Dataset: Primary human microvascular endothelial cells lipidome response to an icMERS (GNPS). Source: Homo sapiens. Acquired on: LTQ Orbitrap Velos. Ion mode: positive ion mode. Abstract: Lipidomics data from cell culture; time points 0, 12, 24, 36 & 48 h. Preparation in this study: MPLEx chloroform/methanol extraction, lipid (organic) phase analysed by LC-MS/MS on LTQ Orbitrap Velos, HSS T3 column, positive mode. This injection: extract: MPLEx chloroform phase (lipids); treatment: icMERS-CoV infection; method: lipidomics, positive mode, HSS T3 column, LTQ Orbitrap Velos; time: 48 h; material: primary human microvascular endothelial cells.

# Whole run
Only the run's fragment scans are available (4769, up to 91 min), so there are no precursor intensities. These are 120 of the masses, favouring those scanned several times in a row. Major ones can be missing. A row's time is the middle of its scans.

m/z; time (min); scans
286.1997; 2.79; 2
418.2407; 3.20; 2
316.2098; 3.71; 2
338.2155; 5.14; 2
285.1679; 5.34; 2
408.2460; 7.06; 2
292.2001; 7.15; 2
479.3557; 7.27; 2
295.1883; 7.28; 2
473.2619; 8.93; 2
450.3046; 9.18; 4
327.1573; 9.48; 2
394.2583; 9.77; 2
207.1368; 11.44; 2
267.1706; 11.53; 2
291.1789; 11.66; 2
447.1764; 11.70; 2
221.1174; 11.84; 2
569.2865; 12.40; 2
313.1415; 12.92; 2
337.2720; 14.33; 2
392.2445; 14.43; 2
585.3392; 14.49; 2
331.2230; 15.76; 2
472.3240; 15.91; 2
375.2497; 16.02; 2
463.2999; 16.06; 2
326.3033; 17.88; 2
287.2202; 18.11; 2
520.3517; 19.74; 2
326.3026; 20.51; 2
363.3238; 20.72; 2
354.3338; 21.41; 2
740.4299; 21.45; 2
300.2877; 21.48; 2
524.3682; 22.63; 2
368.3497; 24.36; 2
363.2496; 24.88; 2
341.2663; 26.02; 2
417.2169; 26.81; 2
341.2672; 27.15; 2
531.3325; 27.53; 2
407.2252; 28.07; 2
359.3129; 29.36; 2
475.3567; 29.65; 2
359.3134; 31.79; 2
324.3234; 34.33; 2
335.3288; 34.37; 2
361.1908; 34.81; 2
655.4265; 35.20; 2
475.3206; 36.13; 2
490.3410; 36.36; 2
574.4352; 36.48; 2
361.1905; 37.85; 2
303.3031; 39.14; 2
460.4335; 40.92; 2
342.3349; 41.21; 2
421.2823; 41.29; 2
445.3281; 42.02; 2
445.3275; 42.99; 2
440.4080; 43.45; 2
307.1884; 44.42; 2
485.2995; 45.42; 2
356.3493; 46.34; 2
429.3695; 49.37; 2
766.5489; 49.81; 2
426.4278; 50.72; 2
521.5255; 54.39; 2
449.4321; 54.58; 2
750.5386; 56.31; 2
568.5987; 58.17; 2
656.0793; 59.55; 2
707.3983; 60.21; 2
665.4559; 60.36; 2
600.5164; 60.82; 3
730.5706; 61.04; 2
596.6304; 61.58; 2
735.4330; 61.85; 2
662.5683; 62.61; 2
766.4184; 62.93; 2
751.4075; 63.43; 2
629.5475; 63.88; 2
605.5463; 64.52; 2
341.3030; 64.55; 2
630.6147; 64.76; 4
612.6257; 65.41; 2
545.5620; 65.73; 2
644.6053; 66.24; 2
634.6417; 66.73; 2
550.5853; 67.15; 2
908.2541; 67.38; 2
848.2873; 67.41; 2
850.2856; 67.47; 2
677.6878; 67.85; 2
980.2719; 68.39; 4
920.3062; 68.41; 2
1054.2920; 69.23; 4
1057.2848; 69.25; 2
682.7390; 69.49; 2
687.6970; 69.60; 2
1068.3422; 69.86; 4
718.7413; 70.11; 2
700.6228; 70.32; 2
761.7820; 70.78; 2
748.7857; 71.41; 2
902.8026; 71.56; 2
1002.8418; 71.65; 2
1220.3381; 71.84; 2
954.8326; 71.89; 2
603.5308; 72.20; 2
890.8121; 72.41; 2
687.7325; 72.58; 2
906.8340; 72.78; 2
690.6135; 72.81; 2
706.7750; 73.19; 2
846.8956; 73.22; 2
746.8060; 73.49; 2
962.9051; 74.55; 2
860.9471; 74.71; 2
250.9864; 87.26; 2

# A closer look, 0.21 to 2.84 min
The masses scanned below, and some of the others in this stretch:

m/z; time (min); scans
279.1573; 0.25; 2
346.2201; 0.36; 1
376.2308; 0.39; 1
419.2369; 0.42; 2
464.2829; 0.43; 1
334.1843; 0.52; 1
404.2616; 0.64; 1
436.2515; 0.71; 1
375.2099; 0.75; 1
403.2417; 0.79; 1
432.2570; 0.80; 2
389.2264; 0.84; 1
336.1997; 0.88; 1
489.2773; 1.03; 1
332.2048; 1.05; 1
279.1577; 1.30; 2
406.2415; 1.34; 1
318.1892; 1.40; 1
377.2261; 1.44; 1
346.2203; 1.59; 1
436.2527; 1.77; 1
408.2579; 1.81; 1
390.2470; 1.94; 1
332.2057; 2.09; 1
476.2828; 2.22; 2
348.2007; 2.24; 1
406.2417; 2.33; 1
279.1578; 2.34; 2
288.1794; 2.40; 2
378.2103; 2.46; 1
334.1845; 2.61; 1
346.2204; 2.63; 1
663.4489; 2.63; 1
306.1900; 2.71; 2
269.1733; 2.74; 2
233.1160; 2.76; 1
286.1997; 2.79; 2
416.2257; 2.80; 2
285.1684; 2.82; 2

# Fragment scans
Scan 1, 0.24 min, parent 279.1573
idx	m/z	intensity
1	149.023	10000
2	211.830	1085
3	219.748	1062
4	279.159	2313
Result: C16H23O4+; most likely C16H22O4 as [M+H]+. No structure assigned.
Peak assignments:
  279.159 = precursor
  149.023 = C8H5O3+

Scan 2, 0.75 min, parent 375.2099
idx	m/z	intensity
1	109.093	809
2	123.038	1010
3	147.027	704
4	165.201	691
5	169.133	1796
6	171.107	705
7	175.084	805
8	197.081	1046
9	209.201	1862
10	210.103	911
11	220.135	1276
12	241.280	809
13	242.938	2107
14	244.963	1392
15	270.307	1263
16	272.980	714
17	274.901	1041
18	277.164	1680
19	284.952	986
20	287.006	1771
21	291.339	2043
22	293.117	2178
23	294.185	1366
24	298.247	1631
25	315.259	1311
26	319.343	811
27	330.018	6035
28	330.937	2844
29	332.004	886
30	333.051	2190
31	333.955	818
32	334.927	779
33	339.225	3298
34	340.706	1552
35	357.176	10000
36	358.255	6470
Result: By mass alone: 169.133 C9H17N2O+.

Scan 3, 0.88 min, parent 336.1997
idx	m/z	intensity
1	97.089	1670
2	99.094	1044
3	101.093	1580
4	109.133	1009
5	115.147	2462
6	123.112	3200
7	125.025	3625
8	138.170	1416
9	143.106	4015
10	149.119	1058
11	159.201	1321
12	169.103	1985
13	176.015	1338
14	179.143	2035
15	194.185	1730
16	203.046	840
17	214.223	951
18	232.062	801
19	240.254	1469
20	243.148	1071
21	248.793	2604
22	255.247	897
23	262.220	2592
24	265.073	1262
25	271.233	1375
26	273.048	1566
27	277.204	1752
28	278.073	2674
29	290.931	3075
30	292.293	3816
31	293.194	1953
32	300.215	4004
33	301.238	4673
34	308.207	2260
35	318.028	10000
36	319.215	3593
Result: Losses from the precursor: HNCO to 293.194. By mass alone: 143.106 C8H15O2+.

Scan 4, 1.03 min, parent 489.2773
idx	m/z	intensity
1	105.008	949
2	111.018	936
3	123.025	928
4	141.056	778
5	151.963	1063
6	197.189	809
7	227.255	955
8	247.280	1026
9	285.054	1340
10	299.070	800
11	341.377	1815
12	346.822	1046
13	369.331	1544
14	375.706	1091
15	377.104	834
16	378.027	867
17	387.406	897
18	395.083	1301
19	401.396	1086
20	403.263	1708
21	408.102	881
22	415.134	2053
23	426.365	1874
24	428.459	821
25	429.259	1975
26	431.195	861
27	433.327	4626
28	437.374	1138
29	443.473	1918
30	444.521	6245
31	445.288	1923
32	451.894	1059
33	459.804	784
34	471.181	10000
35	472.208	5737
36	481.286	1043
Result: Losses from the precursor: CO2 to 445.288. By mass alone: 111.018 C4H3N2O2+.

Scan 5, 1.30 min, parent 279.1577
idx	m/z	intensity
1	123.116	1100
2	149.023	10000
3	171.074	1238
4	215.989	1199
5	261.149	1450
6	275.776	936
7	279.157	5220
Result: [M+H]+ of C16H22O4; a weak lead is Dibutyl phthalate, CCCCOC(=O)c1ccccc1C(=O)OCCCC or something close to it.
Peak assignments:
  279.157 = precursor
  149.023 = C8H5O3+
  123.116 = C9H15+

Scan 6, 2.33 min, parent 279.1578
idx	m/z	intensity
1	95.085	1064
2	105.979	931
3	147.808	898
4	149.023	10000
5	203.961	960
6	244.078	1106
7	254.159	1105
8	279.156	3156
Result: C16H23O4+; most likely C16H22O4 as [M+H]+. No structure assigned.
Peak assignments:
  279.156 = precursor
  149.023 = C8H5O3+
  95.085 = C7H11+

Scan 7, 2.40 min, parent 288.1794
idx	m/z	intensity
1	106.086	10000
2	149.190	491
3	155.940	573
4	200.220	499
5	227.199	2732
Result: Tentative composition C14H26NO5+.
Peak assignments:
  106.086 = C4H12NO2+

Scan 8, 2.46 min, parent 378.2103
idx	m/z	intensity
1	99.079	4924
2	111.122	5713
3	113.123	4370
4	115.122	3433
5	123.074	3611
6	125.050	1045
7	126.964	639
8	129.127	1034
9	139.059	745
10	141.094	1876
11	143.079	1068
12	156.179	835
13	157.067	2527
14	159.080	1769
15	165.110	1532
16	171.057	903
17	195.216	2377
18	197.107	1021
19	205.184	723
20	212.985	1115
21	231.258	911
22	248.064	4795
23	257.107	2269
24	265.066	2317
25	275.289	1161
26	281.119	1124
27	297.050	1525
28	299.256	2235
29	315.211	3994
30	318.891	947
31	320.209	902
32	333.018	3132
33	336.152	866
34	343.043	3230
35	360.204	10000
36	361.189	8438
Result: By mass alone: 129.127 C8H17O+, 115.122 C6H15N2+.

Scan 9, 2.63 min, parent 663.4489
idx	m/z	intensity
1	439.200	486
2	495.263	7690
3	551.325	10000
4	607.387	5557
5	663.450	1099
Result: [M+H]+ of C42H63O4P; probably Tris(2,4-di-tert-butylphenyl)phosphate, CC(C)(C)c1ccc(OP(=O)(Oc2ccc(C(C)(C)C)cc2C(C)(C)C)Oc2ccc(C(C)(C)C)cc2C(C)(C)C)c(C(C)(C)C)c1 or a near isomer. Class: Organic phosphoric acids and derivatives.
Ranked candidates for C42H63O4P [M+H]+:
  Tris(2,4-di-tert-butylphenyl)phosphate, CC(C)(C)c1ccc(OP(=O)(Oc2ccc(C(C)(C)C)cc2C(C)(C)C)Oc2ccc(C(C)(C)C)cc2C(C)(C)C)c(C(C)(C)C)c1, p=0.40
  tris(3,5-ditert-butylphenyl) phosphate, CC(C)(C)c1cc(OP(=O)(Oc2cc(C(C)(C)C)cc(C(C)(C)C)c2)Oc2cc(C(C)(C)C)cc(C(C)(C)C)c2)cc(C(C)(C)C)c1, p=0.04
  other, p=0.56
Peak assignments:
  663.450 = precursor
  607.387 = C38H56O4P+
  551.325 = C34H48O4P+
  495.263 = C30H40O4P+
  439.200 = C26H32O4P+

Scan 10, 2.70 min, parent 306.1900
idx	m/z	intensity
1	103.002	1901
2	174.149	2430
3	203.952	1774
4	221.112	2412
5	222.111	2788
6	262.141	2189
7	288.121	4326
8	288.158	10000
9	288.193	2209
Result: Losses from the precursor: C5H8O4 to 174.149. By mass alone: 103.002 C3H3O4+.

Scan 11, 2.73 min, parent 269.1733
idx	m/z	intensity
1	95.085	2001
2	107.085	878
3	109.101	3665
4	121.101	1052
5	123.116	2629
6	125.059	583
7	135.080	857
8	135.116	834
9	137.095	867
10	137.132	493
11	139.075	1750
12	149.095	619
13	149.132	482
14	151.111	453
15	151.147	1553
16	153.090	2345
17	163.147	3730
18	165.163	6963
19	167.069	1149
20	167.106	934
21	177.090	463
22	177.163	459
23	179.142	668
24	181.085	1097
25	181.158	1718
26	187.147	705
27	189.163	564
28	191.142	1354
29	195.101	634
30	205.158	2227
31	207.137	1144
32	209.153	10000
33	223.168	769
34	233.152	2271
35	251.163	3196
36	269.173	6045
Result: Composition C15H25O4+; not identified further.
Peak assignments:
  269.173 = precursor
  251.163 = C15H23O3+
  233.152 = C15H21O2+
  223.168 = C14H23O2+
  209.153 = C13H21O2+
  207.137 = C13H19O2+
  205.158 = C14H21O+
  195.101 = C11H15O3+
  191.142 = C13H19O+
  189.163 = C14H21+
  187.147 = C14H19+
  181.158 = C12H21O+
  181.085 = C10H13O3+
  179.142 = C12H19O+
  177.163 = C13H21+
  167.106 = C10H15O2+
  167.069 = C9H11O3+
  165.163 = C12H21+
  163.147 = C12H19+
  153.090 = C9H13O2+
  151.147 = C11H19+
  151.111 = C10H15O+
  149.132 = C11H17+
  149.095 = C10H13O+
  139.075 = C8H11O2+
  137.132 = C10H17+
  137.095 = C9H13O+
  135.116 = C10H15+
  135.080 = C9H11O+
  125.059 = C7H9O2+
  123.116 = C9H15+
  121.101 = C9H13+
  109.101 = C8H13+
  107.085 = C8H11+
  95.085 = C7H11+

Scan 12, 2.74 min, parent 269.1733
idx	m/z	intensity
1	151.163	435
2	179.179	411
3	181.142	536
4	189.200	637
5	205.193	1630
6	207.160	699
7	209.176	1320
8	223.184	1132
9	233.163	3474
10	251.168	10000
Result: Composition C15H25O4+; not identified further. A better scan would help confirm this. Much of the strong signal is not assigned to this ion.

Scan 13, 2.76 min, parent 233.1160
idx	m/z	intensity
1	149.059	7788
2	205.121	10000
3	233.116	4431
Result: [M+H-H2O]+ of C14H18O4; a weak lead is 5-(4-ethoxyphenyl)-3-methyl-5-oxopentanoic acid, CCOc1ccc(C(=O)CC(C)CC(=O)O)cc1 or something close to it. Class: Organooxygen compounds.
Ranked candidates for C14H18O4 [M+H-H2O]+:
  5-(4-ethoxyphenyl)-3-methyl-5-oxopentanoic acid, CCOc1ccc(C(=O)CC(C)CC(=O)O)cc1, p=0.30
  other, p=0.70
Peak assignments:
  233.116 = precursor
  205.121 = C13H17O2+
  149.059 = C9H9O2+

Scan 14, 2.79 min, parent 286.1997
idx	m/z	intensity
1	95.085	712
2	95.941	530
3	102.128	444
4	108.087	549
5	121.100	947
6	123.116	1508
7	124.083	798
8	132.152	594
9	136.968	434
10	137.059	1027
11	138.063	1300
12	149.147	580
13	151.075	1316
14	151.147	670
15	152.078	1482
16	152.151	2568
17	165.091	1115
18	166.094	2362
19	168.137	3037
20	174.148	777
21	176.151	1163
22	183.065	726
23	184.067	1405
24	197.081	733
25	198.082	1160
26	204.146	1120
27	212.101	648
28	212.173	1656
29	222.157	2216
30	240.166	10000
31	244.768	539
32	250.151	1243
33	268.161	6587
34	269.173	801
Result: Tentative composition C15H28NO4+. A better scan would help confirm this. Much of the strong signal is not assigned to this ion.

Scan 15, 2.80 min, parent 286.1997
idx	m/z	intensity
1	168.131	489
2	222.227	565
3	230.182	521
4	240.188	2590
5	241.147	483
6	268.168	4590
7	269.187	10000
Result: Tentative composition C15H28NO4+. A better scan would help confirm this. Much of the strong signal is not assigned to this ion.

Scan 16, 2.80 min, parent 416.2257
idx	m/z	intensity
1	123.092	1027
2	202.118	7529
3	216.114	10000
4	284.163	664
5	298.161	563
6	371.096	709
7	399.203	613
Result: Composition C20H34NO8+; not identified further. A better scan would help confirm this.
Peak assignments:
  284.163 = C18H22NO2+
  216.114 = C14H16O2+•

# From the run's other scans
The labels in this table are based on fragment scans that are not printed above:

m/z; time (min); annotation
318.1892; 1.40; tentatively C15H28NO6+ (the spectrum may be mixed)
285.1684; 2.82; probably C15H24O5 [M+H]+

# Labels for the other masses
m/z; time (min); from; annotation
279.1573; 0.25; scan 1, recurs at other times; probably C16H22O4 [M+H]+ (perhaps background, or a peak's tail)
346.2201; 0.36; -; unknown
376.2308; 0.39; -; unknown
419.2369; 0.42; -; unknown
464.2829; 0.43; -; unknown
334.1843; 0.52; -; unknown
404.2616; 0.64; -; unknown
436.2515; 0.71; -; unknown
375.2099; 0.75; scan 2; unknown
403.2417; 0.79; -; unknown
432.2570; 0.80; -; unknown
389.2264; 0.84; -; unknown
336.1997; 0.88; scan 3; unknown
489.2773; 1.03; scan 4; unknown
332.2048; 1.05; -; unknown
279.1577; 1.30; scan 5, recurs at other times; tentatively Dibutyl phthalate or an isomer, C16H22O4 [M+H]+, usually a lab contaminant (perhaps background, or a peak's tail)
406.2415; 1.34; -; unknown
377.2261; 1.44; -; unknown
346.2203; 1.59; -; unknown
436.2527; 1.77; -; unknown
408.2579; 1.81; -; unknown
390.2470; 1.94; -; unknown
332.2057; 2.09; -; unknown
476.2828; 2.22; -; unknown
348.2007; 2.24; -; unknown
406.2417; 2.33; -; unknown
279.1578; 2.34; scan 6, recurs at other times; probably C16H22O4 [M+H]+ (perhaps background, or a peak's tail)
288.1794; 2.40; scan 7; tentatively C14H26NO5+
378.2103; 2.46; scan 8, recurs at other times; unknown (perhaps background, or a peak's tail)
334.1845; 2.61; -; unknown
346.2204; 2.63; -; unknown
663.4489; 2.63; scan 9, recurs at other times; likely Tris(2,4-di-tert-butylphenyl)phosphate or an isomer, C42H63O4P [M+H]+, usually a lab contaminant (perhaps background, or a peak's tail)
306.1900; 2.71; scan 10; unknown
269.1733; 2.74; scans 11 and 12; C15H25O4+
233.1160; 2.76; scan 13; tentatively 5-(4-ethoxyphenyl)-3-methyl-5-oxopentanoic acid or an isomer, C14H18O4 [M+H-H2O]+
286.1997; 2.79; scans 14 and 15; tentatively C15H28NO4+ (the spectrum may be mixed)
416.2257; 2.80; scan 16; probably C20H34NO8+